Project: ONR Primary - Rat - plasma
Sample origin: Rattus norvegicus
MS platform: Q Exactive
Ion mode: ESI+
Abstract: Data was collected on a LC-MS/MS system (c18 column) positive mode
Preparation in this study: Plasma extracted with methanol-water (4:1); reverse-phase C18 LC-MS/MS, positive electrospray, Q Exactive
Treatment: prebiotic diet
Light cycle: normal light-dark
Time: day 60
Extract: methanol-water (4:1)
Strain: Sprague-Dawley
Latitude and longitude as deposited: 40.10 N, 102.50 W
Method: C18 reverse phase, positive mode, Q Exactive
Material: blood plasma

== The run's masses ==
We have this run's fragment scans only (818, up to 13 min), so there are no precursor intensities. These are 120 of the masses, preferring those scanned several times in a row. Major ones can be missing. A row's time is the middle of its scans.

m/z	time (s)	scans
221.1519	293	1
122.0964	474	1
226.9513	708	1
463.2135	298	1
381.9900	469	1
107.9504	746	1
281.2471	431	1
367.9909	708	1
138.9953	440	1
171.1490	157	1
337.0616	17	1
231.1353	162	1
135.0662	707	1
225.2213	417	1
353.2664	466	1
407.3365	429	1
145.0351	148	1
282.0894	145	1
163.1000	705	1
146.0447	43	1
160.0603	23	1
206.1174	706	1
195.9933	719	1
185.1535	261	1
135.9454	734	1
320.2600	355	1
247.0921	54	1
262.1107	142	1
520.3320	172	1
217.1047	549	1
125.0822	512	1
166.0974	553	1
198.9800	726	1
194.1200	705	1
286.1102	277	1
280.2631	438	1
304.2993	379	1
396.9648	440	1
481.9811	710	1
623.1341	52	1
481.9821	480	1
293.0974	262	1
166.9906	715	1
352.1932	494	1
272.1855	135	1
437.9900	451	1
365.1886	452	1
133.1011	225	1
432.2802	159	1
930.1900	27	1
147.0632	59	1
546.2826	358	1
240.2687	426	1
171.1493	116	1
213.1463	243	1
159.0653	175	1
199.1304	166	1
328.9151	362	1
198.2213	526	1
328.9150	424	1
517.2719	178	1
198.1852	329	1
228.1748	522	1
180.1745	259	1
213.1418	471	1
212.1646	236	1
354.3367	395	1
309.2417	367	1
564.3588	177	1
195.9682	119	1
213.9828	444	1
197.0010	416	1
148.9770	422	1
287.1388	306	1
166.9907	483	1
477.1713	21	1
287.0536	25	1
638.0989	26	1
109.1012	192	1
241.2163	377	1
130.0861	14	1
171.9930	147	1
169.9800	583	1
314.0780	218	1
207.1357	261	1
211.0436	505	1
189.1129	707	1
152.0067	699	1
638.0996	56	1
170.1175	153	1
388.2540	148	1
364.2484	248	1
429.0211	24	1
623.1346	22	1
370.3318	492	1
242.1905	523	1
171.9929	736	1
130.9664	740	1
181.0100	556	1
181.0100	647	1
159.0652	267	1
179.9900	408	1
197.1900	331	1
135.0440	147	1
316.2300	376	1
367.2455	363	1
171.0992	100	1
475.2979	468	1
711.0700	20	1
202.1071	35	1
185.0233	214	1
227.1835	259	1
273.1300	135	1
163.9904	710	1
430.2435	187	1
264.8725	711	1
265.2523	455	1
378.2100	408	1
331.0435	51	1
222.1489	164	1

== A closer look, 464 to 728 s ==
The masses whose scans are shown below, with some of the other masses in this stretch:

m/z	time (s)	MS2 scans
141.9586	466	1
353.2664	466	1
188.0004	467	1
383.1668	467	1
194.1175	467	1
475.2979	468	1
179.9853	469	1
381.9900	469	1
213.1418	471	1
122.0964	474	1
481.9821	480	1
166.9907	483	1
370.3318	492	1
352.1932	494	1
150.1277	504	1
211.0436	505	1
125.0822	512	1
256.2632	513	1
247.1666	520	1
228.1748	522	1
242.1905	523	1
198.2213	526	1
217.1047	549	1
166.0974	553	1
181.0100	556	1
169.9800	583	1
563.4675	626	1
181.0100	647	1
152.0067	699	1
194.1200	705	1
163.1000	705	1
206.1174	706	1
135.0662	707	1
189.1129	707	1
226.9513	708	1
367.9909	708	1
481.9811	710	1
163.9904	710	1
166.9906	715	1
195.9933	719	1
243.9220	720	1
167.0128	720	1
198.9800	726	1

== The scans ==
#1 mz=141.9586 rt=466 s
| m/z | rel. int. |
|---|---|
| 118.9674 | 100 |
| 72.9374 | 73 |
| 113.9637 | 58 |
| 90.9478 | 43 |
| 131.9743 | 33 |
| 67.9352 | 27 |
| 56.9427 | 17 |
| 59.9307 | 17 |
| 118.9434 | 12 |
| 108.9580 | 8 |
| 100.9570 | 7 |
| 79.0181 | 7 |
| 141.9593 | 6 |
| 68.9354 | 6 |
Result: Reads as inorganic or metal-containing ion. Confidence 0.80.

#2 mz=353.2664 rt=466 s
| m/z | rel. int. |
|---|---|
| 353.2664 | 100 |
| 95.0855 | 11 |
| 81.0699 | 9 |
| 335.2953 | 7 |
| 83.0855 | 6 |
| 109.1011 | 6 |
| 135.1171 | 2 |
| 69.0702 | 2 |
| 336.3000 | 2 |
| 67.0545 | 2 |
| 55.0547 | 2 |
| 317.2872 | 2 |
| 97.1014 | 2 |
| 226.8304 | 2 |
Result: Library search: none. No confident formula. Small ions: 135.1171 C10H15+, 109.1011 C8H13+, 95.0855 C7H11+, 83.0855 C6H11+, 81.0699 C6H9+.

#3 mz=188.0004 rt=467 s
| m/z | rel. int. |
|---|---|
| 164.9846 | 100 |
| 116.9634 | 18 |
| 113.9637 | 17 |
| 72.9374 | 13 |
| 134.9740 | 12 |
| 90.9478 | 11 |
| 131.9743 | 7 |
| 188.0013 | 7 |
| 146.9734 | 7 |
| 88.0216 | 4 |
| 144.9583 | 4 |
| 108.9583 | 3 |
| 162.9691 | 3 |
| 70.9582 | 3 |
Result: Reads as inorganic or metal-containing ion. Confidence 0.80.

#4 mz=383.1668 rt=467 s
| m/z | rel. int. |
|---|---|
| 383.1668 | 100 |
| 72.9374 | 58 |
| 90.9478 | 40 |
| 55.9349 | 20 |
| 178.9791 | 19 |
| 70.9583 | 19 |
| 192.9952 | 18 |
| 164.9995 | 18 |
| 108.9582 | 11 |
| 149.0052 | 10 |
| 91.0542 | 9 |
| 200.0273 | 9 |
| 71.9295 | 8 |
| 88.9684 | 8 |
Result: Likely iron adduct ion: FeC13H33N3O6+. Confidence 0.82.

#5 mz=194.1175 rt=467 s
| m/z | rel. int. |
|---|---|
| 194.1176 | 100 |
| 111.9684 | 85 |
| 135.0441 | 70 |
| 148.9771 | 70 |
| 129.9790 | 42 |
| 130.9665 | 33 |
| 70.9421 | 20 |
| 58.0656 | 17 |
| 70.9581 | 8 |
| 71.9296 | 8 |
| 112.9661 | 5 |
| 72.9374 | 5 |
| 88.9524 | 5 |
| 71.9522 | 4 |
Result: Composition C11H16NO2+; not identified further. Much of the strong signal is not assigned to this ion.

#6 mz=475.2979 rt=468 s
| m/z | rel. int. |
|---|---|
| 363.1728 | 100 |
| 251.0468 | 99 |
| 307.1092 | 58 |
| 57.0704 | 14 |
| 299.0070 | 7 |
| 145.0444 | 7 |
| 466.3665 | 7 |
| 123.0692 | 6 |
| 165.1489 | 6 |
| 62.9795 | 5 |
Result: Tentatively bis(2,4-ditert-butylphenyl) hydrogen phosphate, CC(C)(C)c1ccc(OP(=O)(O)Oc2ccc(C(C)(C)C)cc2C(C)(C)C)c(C(C)(C)C)c1 (C28H43O4P, [M+H]+). Confidence 0.56.
Possible structures for C28H43O4P [M+H]+ (probability): bis(2,4-ditert-butylphenyl) hydrogen phosphate, CC(C)(C)c1ccc(OP(=O)(O)Oc2ccc(C(C)(C)C)cc2C(C)(C)C)c(C(C)(C)C)c1: 0.56; none of these: 0.44

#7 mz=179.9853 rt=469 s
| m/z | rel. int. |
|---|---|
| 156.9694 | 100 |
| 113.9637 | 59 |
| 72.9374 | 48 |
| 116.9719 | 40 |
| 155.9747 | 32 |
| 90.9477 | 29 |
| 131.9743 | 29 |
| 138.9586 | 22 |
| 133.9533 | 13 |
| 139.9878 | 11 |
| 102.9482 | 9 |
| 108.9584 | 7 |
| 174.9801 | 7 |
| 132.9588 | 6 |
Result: Likely iron adduct ion: FeC5H6N3O+. Confidence 0.94.

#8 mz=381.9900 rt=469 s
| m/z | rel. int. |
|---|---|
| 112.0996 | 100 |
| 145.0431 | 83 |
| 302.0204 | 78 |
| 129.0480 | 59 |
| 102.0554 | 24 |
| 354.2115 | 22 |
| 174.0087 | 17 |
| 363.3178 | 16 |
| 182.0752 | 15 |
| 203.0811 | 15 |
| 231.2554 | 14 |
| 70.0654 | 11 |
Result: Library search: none. No confident formula. Small ions: 102.0554 C4H8NO2+, 70.0654 C4H8N+.

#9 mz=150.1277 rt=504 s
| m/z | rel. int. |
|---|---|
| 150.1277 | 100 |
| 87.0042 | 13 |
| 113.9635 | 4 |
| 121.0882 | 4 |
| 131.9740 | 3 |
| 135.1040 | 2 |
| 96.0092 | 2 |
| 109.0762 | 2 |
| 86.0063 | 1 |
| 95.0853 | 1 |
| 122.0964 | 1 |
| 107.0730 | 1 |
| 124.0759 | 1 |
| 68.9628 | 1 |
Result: Composition C10H16N+; not identified further.

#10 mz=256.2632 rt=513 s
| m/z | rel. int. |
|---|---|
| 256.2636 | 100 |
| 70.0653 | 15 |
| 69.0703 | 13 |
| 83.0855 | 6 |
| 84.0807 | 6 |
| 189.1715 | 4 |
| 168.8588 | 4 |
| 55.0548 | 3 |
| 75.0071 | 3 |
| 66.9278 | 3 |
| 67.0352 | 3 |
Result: Ion C16H34NO+, likely [M+H]+ of C16H33NO; structure open. Confidence 0.81.

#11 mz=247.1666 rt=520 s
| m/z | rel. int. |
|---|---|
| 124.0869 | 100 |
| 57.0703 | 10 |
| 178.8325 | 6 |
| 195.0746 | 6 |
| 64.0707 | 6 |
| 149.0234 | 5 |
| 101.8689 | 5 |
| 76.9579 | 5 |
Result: Possibly a dimer of the ion at 124.0869. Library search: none. Ranked ion formulas (unconfirmed): C12H19N6+ 0.21. Small ions: 124.0869 C6H10N3+, 57.0703 C4H9+.

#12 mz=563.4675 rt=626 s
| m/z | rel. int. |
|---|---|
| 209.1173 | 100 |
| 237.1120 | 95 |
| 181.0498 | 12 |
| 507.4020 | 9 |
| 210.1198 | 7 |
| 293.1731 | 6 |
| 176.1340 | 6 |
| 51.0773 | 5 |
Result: Ion formula probably C35H63O5+. Confidence 0.52.

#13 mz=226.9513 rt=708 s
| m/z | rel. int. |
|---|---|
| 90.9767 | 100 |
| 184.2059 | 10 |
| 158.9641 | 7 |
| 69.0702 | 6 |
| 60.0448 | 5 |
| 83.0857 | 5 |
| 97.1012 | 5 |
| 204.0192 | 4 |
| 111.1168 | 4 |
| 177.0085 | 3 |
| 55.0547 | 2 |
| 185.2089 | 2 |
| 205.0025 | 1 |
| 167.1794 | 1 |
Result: Reads as salt cluster ion. Confidence 0.97.

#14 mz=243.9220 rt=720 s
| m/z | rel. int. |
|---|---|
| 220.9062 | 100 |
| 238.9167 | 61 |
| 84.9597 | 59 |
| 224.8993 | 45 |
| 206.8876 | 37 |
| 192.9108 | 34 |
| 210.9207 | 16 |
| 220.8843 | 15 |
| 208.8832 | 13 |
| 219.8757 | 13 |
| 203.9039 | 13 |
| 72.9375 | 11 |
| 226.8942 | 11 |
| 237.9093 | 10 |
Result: Reads as inorganic or metal-containing ion. Confidence 0.80.

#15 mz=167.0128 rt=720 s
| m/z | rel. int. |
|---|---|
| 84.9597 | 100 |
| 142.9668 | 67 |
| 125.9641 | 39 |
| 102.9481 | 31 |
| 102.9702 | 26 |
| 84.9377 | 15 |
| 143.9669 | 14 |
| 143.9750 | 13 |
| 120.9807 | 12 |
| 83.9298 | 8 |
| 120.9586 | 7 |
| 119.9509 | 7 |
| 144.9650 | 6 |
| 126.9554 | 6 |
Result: Reads as inorganic or metal-containing ion. Confidence 0.80.

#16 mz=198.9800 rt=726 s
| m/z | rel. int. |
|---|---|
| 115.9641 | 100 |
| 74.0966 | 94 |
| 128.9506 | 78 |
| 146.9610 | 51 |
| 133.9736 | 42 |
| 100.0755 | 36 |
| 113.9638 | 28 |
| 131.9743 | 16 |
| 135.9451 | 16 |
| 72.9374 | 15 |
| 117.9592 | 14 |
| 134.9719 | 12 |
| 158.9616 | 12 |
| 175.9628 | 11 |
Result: Reads as inorganic or metal-containing ion. Confidence 0.65.

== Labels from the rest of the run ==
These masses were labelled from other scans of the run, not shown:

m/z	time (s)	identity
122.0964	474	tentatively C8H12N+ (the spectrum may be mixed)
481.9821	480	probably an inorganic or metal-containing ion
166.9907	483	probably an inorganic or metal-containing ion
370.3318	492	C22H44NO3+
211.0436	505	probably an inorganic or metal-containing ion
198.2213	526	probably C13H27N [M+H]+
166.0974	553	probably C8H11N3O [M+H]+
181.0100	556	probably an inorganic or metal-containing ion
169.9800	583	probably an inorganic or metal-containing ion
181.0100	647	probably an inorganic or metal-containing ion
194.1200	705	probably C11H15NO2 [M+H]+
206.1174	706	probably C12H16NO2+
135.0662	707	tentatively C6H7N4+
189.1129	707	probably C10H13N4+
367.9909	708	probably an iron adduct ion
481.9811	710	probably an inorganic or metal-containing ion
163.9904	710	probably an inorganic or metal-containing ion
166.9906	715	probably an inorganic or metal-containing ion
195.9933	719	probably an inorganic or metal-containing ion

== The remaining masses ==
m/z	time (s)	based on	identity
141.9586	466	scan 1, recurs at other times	probably an inorganic or metal-containing ion (perhaps background, or a peak's tail)
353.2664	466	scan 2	unknown
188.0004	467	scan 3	probably an inorganic or metal-containing ion
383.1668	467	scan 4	probably an iron adduct ion
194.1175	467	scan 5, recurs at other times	probably C11H16NO2+ (the spectrum may be mixed) (perhaps background, or a peak's tail)
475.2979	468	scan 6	tentatively bis(2,4-ditert-butylphenyl) hydrogen phosphate, C28H43O4P [M+H]+, usually a lab contaminant
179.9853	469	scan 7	probably an iron adduct ion
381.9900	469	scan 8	unknown
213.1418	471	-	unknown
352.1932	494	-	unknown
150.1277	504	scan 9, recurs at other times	probably C10H16N+ (perhaps background, or a peak's tail)
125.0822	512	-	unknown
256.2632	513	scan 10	probably C16H33NO [M+H]+
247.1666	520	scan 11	unknown
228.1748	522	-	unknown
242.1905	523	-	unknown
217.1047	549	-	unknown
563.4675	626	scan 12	tentatively C35H63O5+
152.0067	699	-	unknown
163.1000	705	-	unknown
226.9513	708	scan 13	probably a salt cluster ion
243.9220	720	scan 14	probably an inorganic or metal-containing ion
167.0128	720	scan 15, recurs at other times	probably an inorganic or metal-containing ion (perhaps background, or a peak's tail)
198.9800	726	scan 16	probably an inorganic or metal-containing ion